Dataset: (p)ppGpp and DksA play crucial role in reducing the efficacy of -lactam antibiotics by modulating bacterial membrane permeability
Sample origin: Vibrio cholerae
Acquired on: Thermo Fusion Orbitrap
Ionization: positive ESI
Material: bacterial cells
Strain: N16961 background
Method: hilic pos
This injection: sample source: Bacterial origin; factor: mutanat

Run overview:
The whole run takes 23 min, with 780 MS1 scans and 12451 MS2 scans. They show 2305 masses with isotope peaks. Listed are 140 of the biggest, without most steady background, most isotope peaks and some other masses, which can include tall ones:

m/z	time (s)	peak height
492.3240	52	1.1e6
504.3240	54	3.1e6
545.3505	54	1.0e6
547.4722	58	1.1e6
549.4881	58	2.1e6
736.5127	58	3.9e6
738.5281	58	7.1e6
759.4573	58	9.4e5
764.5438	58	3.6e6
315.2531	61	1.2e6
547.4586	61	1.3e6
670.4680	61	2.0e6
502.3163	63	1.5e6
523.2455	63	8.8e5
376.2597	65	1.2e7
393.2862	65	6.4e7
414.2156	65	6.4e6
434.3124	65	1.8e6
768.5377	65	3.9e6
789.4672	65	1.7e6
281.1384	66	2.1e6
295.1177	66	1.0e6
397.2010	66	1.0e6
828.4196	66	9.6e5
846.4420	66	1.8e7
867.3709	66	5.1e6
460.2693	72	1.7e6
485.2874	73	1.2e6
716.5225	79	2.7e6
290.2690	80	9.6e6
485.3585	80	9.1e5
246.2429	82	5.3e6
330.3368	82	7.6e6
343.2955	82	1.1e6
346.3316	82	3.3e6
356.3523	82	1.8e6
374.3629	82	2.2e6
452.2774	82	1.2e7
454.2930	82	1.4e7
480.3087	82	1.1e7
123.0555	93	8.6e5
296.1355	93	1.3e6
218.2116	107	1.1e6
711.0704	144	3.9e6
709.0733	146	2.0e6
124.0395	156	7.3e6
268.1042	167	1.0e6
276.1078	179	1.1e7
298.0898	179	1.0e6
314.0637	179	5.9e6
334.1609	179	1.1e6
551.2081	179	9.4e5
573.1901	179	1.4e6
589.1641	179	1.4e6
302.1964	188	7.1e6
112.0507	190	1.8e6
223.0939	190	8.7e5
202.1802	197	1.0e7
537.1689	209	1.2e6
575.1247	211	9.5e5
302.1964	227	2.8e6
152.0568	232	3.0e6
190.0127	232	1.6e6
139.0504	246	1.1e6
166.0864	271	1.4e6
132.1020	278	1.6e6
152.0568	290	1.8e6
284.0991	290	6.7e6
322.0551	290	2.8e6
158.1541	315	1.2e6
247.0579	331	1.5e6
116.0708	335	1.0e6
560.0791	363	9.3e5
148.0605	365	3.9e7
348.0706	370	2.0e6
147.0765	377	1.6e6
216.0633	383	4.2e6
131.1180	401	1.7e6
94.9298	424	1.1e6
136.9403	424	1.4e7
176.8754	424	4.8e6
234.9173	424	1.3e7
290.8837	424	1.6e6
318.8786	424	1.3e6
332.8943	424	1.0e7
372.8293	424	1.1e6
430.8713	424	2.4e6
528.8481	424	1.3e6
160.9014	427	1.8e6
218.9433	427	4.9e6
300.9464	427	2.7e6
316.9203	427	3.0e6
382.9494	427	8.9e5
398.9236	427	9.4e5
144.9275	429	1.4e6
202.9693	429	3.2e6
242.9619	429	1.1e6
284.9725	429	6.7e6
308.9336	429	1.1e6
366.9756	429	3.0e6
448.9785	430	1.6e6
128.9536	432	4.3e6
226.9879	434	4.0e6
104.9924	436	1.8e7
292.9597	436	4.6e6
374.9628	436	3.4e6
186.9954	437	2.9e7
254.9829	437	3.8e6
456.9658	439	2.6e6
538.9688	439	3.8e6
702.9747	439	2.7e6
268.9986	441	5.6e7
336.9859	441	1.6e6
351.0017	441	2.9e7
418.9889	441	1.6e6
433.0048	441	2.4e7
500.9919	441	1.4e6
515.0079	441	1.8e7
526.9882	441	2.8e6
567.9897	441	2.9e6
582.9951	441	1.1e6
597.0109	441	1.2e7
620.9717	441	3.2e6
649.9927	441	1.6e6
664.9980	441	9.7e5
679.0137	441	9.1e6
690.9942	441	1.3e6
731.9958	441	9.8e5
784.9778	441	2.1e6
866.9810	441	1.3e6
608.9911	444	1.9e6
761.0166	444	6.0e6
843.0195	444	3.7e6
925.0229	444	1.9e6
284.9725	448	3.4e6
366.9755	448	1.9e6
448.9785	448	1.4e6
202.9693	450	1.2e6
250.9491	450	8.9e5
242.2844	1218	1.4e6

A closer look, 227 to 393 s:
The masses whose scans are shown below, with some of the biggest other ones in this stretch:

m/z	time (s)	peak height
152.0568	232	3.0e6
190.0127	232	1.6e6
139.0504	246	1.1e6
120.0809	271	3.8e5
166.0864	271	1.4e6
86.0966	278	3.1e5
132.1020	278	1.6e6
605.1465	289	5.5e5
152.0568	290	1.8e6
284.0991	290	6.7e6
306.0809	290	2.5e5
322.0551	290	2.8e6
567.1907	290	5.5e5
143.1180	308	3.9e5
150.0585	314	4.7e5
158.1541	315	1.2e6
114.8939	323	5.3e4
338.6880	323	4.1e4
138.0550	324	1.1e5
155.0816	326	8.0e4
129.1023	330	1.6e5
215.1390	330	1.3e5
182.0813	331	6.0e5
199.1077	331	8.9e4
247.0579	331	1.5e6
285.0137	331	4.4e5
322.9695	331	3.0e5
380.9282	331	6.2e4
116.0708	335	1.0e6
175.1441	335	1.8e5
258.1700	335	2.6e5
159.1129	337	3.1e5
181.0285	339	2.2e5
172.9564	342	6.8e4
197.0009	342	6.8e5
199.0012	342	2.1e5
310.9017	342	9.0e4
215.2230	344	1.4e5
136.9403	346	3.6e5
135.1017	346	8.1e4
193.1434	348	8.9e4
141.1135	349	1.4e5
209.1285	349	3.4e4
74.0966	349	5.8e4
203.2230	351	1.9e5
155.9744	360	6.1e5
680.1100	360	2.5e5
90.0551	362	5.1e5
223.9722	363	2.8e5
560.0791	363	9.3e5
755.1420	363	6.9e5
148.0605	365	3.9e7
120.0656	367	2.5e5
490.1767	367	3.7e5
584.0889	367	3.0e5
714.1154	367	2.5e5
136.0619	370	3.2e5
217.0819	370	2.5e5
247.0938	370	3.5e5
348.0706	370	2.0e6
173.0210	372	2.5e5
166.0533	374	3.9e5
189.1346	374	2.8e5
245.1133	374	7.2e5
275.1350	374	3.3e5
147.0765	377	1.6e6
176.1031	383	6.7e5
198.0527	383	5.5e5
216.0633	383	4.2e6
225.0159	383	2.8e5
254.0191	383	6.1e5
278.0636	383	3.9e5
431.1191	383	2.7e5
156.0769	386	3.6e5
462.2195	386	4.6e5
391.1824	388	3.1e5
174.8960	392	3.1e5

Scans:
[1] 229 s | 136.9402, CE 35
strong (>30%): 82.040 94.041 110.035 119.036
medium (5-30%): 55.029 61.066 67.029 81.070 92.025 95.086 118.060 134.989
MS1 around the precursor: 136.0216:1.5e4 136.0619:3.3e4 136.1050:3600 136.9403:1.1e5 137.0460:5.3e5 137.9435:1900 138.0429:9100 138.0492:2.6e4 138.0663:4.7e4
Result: Not annotated. The spectrum may be mixed.

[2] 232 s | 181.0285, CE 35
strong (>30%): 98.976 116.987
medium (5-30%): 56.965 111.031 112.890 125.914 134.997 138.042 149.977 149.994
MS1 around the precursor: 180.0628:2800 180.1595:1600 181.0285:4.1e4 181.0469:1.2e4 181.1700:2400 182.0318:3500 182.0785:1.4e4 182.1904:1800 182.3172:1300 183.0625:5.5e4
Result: Reads as inorganic or metal-containing ion.

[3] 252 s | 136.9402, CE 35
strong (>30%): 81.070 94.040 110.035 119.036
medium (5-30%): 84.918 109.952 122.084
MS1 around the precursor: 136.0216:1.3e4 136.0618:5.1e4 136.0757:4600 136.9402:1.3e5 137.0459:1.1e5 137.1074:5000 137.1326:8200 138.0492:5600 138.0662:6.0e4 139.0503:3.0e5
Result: Unknown.

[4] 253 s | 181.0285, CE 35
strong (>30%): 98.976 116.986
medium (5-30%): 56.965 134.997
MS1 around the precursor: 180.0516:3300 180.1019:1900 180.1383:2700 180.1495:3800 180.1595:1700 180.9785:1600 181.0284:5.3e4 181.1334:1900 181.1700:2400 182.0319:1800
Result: Reads as inorganic or metal-containing ion.

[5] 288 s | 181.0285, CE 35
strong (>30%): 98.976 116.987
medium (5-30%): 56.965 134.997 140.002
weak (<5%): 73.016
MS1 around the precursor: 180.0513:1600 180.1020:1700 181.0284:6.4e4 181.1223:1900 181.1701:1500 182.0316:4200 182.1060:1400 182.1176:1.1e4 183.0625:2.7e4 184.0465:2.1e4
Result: Reads as inorganic or metal-containing ion.

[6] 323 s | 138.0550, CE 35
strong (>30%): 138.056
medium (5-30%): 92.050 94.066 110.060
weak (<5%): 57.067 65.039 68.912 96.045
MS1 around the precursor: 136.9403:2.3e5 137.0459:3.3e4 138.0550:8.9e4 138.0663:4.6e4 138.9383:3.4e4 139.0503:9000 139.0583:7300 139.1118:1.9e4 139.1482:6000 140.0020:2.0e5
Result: Composition C7H8NO2+; not identified further. Likely class: Pyridines and derivatives.
Fragment ions: 138.056 C7H8NO2+ precursor; 110.060 C6H8NO+ (CO lost); 96.045 C5H6NO+ (C2H2O lost); 94.066 C6H8N+ (CO2 lost); 92.050 C6H6N+ (CH2O2 lost); 65.039 C5H5+ (C2H3NO2 lost)

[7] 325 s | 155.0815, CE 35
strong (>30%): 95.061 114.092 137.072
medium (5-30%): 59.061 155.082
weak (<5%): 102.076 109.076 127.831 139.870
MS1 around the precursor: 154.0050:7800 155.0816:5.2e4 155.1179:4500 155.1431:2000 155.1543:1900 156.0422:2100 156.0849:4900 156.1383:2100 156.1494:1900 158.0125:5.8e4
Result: Likely formula C7H10N2O2 ([M+H]+, ion C7H11N2O2+).
Structure candidates for C7H10N2O2 [M+H]+, most likely first: 3-(1-methylimidazol-4-yl)propanoic acid, Cn1cnc(CCC(=O)O)c1: 7%; 3-(5-methyl-1H-imidazol-4-yl)propanoic acid, Cc1[nH]cnc1CCC(=O)O: 6%; not listed: 87%
Fragment ions: 155.082 C7H11N2O2+ precursor; 137.072 C7H9N2O+ (H2O lost); 109.076 C6H9N2+ (CH2O2 lost); 95.061 C5H7N2+ (C2H4O2 lost); 59.061 C2H7N2+ (C5H4O2 lost)

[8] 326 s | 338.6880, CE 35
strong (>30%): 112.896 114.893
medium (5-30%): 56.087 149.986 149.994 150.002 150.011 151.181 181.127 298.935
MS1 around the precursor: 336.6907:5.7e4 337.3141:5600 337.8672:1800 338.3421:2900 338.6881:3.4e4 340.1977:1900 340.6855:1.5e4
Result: Reads as inorganic or metal-containing ion. A better scan would help confirm this.

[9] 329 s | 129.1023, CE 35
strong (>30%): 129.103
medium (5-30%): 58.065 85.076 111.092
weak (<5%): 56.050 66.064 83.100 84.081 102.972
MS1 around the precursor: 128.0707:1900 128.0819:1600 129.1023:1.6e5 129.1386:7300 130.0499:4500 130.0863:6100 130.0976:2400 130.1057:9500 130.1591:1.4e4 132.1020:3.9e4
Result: Likely formula C6H12N2O ([M+H]+, ion C6H13N2O+).
Structure candidates for C6H12N2O [M+H]+, most likely first: 1-(1,4,5,6-tetrahydropyrimidin-2-yl)ethanol, CC(O)C1=NCCCN1: 11%; not listed: 89%
Fragment ions: 129.103 C6H13N2O+ precursor; 111.092 C6H11N2+ (H2O lost); 85.076 C4H9N2+ (C2H4O lost); 84.081 C5H10N+ (CH3NO lost); 58.065 C3H8N+ (C3H5NO lost); 56.050 C3H6N+ (C3H7NO lost)

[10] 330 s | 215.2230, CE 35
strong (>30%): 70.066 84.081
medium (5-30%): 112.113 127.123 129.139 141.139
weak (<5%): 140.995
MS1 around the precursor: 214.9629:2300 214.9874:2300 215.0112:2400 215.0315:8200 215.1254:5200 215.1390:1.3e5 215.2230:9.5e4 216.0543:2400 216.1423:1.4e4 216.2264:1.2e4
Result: Likely formula C11H26N4 ([M+H]+, ion C11H27N4+). Likely class: Organonitrogen compounds.
Structure candidates for C11H26N4 [M+H]+, most likely first: 1,4,8,12-tetrazacyclopentadecane, C1CNCCCNCCNCCCNC1: 17%; 1,4,7,11-tetrazacyclopentadecane, C1CCNCCNCCNCCCNC1: 13%; C=NCCCNCCCCNCCCN: 13%; CN1CCCNCCNCCCNCC1: 3%; not listed: 54%
Fragment ions: 141.139 C8H17N2+ (C3H10N2 lost); 129.139 C7H17N2+ (C4H10N2 lost); 127.123 C7H15N2+ (C4H12N2 lost); 112.113 C7H14N+ (C4H13N3 lost); 84.081 C5H10N+ (C6H17N3 lost); 70.066 C4H8N+ (C7H19N3 lost)

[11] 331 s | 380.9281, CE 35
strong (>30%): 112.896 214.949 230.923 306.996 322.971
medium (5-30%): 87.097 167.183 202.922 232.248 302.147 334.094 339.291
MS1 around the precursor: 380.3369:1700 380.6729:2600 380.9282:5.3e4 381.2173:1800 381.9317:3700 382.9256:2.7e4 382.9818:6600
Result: Reads as inorganic or metal-containing ion.

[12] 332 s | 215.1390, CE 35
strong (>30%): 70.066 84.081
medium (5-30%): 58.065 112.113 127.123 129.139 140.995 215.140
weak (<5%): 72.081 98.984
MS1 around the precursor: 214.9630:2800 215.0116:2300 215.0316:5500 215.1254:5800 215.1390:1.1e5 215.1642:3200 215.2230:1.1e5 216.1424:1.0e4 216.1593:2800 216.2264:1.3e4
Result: Likely formula C10H18N2O3 ([M+H]+, ion C10H19N2O3+).
Fragment ions: 215.140 C10H19N2O3+ precursor; 129.139 C7H17N2+ (C3H2O3 lost); 127.123 C7H15N2+ (C3H4O3 lost); 112.113 C7H14N+ (C3H5NO3 lost); 84.081 C5H10N+ (C5H9NO3 lost); 72.081 C4H10N+ (C6H9NO3 lost); 70.066 C4H8N+ (C6H11NO3 lost); 58.065 C3H8N+ (C7H11NO3 lost)

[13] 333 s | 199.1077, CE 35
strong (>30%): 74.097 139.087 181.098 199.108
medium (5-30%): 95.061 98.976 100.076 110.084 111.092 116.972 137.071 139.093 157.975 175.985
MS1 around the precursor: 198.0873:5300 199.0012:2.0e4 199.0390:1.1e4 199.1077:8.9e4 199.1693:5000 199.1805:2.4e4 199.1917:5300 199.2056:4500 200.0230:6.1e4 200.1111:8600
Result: Composition C9H15N2O3+; not identified further.
Fragment ions: 199.108 C9H15N2O3+ precursor; 181.098 C9H13N2O2+ (H2O lost); 139.087 C7H11N2O+ (C2H4O2 lost); 137.071 C7H9N2O+ (C2H6O2 lost); 111.092 C6H11N2+ (C3H4O3 lost); 100.076 C5H10NO+ (C4H5NO2 lost); 95.061 C5H7N2+ (C4H8O3 lost); 74.097 C4H12N+ (C5H3NO3 lost)

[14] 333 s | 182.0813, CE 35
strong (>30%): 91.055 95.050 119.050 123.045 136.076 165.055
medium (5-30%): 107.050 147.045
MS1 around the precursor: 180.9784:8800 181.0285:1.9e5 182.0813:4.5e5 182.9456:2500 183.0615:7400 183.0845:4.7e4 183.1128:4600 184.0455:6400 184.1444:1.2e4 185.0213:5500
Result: Tyrosine, C9H11NO3, [M+H]+, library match (level 2). SMILES NC(Cc1ccc(O)cc1)C(=O)O. Belongs to Organic acids and derivatives > Carboxylic acids and derivatives.
Fragment ions: 165.055 C9H9O3+ (NH3 lost); 147.045 C9H7O2+ (H2O + NH3 lost); 136.076 C8H10NO+ tyrosine immonium; 123.045 C7H7O2+ (C2H5NO lost); 119.050 C8H7O+ (CH5NO2 lost); 107.050 C7H7O+ hydroxybenzyl; 95.050 C6H7O+ from *c1ccc(O)cc1; 91.055 C7H7+ benzyl/tropylium

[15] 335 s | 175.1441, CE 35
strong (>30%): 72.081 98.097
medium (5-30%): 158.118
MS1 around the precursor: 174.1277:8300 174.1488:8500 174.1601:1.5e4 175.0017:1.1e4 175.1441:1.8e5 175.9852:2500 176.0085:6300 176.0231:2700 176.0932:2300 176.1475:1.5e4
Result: Likely formula C8H18N2O2 ([M+H]+, ion C8H19N2O2+).
Structure candidates for C8H18N2O2 [M+H]+, most likely first: CC(CC(=O)O)NCCCCN: 15%; methyl 2-(4-aminobutylamino)propanoate, COC(=O)C(C)NCCCCN: 3%; not listed: 82%
Fragment ions: 158.118 C8H16NO2+ (NH3 lost); 98.097 C6H12N+ (C2H7NO2 lost); 72.081 C4H10N+ (C4H9NO2 lost)

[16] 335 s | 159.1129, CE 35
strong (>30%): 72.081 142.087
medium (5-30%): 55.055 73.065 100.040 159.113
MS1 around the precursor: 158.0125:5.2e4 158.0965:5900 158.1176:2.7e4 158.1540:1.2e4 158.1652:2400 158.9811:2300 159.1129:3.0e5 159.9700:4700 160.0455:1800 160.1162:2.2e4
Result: Likely formula C7H14N2O2 ([M+H]+, ion C7H15N2O2+).
Fragment ions: 159.113 C7H15N2O2+ precursor; 142.087 C7H12NO2+ (NH3 lost); 100.040 C4H6NO2+ (C3H9N lost); 73.065 C4H9O+ (C3H6N2O lost); 72.081 C4H10N+ (C3H5NO2 lost); 55.055 C4H7+ (C3H8N2O2 lost)

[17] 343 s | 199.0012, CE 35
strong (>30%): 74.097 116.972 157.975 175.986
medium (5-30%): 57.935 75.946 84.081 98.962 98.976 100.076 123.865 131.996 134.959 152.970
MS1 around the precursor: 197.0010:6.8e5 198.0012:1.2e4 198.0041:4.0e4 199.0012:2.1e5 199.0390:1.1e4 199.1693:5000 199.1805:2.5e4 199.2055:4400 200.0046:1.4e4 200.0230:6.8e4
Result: Reads as inorganic or metal-containing ion.

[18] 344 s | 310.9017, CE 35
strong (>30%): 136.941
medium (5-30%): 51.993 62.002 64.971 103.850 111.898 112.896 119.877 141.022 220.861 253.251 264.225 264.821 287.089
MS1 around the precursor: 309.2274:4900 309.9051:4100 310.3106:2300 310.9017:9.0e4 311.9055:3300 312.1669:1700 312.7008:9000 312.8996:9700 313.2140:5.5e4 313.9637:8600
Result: Reads as inorganic or metal-containing ion.

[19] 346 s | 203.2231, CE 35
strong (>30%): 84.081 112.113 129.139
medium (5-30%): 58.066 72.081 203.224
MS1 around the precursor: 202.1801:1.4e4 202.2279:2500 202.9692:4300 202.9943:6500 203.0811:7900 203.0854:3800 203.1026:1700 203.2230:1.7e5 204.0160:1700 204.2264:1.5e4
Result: [M+H]+ of Spermine (C10H26N4); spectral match. C(N)CCNCCCCNCCCN.
Fragment ions: 203.224 C10H27N4+ precursor; 129.139 C7H17N2+ from *CCCCNCCCN; 84.081 C5H10N+; 72.081 C4H10N+ (C6H17N3 lost); 58.066 C3H8N+ (C7H19N3 lost)

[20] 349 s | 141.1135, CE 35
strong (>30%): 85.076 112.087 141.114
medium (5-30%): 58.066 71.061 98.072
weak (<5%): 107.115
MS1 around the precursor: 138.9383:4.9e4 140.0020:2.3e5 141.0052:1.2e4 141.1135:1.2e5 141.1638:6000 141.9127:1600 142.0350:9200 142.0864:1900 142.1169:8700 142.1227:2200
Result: Level 2: Methenamine | C6H12N4 | [M+H]+ | C1N2CN3CN1CN(C3)C2 No standard was run, so an isomer is possible. Belongs to Organoheterocyclic compounds / Triazinanes.
Fragment ions: 141.114 C6H13N4+ precursor; 112.087 C5H10N3+ (CH3N lost); 98.072 C4H8N3+ (C2H5N lost); 85.076 C4H9N2+ (C2H4N2 lost); 71.061 C3H7N2+ (C3H6N2 lost); 58.066 C3H8N+ (C3H5N3 lost)

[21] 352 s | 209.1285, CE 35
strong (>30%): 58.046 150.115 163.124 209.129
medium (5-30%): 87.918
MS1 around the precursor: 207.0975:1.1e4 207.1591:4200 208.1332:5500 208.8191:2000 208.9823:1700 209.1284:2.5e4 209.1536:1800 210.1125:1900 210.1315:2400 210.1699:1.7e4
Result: Composition C11H17N2O2+; not identified further.
Fragment ions: 209.129 C11H17N2O2+ precursor; 163.124 C10H15N2+ (CH2O2 lost); 150.115 C9H14N2+•

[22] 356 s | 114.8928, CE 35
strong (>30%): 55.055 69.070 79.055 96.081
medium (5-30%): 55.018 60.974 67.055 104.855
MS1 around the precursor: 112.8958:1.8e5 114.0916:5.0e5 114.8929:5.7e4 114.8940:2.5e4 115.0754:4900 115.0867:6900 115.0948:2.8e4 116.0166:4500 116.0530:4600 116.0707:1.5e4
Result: Not annotated. The spectrum may be mixed.

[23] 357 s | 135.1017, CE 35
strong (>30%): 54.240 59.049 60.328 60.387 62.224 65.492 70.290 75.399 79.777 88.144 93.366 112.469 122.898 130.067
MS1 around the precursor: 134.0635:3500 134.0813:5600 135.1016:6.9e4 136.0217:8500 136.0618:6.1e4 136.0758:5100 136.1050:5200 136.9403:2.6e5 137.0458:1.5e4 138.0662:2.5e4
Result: Likely formula C6H14O3 ([M+H]+, ion C6H15O3+). Some main peaks are unassigned, so the spectrum may be mixed.

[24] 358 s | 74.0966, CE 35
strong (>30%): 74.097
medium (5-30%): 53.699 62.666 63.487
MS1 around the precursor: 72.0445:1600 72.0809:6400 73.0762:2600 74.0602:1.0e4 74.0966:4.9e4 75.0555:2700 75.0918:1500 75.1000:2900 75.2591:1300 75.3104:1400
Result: Ion formula probably C4H12N+. A better scan would help confirm this.

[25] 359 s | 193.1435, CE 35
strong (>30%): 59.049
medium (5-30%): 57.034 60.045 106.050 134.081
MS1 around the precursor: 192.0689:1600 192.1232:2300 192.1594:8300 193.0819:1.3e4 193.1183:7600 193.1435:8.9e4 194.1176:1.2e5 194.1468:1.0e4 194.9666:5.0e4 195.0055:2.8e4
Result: Likely formula C9H20O4 ([M+H]+, ion C9H21O4+). Likely class: Organooxygen compounds. A better scan would help confirm this.
Structure candidates for C9H20O4 [M+H]+, most likely first: 2-[2-(2-hydroxypropoxy)propoxy]propan-1-ol, CC(O)COC(C)COC(C)CO: 17%; 1-[2-(2-hydroxypropoxy)propoxy]propan-2-ol, CC(O)COCC(C)OCC(C)O: 9%; 3-[3-(3-hydroxypropoxy)propoxy]propan-1-ol, OCCCOCCCOCCCO: 6%; not listed: 68%
Fragment ions: 59.049 C3H7O+ (C6H14O3 lost); 57.034 C3H5O+

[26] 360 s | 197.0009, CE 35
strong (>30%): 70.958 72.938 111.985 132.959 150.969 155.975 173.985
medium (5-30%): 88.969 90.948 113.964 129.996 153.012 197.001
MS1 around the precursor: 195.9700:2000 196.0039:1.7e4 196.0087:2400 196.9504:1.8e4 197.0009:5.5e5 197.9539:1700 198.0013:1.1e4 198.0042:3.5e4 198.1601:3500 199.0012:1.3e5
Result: Reads as inorganic or metal-containing ion.

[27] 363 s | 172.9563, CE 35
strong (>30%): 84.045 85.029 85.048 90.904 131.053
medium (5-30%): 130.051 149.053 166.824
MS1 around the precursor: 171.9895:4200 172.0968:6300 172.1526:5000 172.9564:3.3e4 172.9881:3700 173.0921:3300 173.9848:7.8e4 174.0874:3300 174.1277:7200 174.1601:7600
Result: No confident match or formula.

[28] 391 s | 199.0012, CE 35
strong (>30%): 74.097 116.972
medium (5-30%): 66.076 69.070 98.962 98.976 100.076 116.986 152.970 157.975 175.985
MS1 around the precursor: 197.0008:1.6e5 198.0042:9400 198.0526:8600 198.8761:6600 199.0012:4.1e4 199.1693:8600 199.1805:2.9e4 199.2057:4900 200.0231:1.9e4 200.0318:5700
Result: Likely nickel adduct ion: NiC6H9N2O2+. The spectrum may be mixed.

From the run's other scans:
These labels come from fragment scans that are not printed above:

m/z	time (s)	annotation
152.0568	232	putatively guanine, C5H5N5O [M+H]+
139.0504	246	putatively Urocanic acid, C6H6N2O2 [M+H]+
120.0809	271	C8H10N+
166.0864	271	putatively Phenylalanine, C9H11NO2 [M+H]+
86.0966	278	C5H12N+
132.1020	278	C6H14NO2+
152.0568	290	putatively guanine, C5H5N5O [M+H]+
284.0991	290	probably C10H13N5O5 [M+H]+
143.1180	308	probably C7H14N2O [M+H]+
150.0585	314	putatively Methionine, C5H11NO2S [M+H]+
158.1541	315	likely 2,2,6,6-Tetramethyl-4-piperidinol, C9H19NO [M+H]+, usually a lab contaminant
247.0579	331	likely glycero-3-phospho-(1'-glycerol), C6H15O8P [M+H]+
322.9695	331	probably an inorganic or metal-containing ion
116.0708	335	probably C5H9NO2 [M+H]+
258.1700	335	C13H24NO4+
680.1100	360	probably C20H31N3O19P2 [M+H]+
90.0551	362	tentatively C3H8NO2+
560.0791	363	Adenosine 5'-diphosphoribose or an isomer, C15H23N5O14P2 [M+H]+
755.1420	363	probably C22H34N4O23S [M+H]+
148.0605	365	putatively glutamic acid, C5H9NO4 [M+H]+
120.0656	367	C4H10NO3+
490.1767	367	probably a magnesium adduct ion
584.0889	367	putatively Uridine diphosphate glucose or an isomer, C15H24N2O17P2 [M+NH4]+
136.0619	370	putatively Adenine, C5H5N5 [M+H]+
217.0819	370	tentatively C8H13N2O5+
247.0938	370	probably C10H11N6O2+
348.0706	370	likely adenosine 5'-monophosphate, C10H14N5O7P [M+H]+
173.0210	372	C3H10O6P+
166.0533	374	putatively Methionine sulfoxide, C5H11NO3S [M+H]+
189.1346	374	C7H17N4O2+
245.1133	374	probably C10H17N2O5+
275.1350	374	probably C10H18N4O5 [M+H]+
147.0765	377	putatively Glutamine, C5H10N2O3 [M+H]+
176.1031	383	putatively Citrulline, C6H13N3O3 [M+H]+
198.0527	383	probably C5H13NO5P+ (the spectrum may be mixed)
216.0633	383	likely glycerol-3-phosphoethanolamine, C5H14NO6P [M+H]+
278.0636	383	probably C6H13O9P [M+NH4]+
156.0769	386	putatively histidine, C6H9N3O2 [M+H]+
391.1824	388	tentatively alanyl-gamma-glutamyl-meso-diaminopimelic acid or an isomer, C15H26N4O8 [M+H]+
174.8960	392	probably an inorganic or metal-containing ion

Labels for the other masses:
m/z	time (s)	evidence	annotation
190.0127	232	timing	probably [M+K]+ of the molecule that gives 152.0568 (putatively guanine)
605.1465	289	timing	probably [2M+K]+ of the molecule that gives 284.0991 (C10H13N5O5)
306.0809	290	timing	probably [M+Na]+ of the molecule that gives 284.0991 (C10H13N5O5)
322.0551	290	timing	probably [M+K]+ of the molecule that gives 284.0991 (C10H13N5O5)
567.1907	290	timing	probably [2M+H]+ of the molecule that gives 284.0991 (C10H13N5O5)
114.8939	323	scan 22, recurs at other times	unlabelled (perhaps background, or a peak's tail)
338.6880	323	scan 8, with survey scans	probably an isotope peak of 336.6907
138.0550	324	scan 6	C7H8NO2+
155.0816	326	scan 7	probably C7H10N2O2 [M+H]+
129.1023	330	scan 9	probably C6H12N2O [M+H]+
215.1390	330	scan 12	probably C10H18N2O3 [M+H]+
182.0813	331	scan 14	putatively Tyrosine, C9H11NO3 [M+H]+
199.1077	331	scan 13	C9H15N2O3+
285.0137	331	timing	probably [M+K]+ of the molecule that gives 247.0579 (likely glycero-3-phospho-(1'-glycerol))
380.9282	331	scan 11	probably an inorganic or metal-containing ion
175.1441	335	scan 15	probably C8H18N2O2 [M+H]+
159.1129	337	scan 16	probably C7H14N2O2 [M+H]+
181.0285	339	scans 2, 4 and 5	probably an inorganic or metal-containing ion
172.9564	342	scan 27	unlabelled
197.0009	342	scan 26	probably an inorganic or metal-containing ion
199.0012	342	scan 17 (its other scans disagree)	probably an inorganic or metal-containing ion
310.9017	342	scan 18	probably an inorganic or metal-containing ion
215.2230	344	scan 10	probably C11H26N4 [M+H]+
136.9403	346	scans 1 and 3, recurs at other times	unlabelled (perhaps background, or a peak's tail)
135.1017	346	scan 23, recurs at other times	probably C6H14O3 [M+H]+ (the spectrum may be mixed) (perhaps background, or a peak's tail)
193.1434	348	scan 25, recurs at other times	probably C9H20O4 [M+H]+ (perhaps background, or a peak's tail)
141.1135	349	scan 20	putatively Methenamine, C6H12N4 [M+H]+, usually a lab contaminant
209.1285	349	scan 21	C11H17N2O2+
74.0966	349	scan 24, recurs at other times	tentatively C4H12N+ (perhaps background, or a peak's tail)
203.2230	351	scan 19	putatively Spermine, C10H26N4 [M+H]+
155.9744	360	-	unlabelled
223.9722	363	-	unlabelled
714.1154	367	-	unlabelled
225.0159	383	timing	probably [M+H-2H2O]+ of the molecule that gives 278.0636 (C6H13O9P)
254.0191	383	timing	probably [M+K]+ of the molecule that gives 216.0633 (likely glycerol-3-phosphoethanolamine)
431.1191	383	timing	probably [2M+H]+ of the molecule that gives 216.0633 (likely glycerol-3-phosphoethanolamine)
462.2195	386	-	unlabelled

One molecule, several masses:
- At 232 s, 2 masses probably come from one molecule, putatively guanine (C5H5N5O): 152.0568 [M+H]+ and 190.0127 [M+K]+.
- At 290 s, 5 masses probably come from one molecule, C10H13N5O5: 284.0991 [M+H]+, 306.0809 [M+Na]+, 322.0551 [M+K]+, 567.1907 [2M+H]+ and 605.1465 [2M+K]+.
- At 331 s, 2 masses probably come from one molecule, likely glycero-3-phospho-(1'-glycerol) (C6H15O8P): 247.0579 [M+H]+ and 285.0137 [M+K]+.
- At 383 s, 3 masses probably come from one molecule, likely glycerol-3-phosphoethanolamine (C5H14NO6P): 216.0633 [M+H]+, 254.0191 [M+K]+ and 431.1191 [2M+H]+.
- At 383 s, 2 masses probably come from one molecule, C6H13O9P: 278.0636 [M+NH4]+ and 225.0159 [M+H-2H2O]+.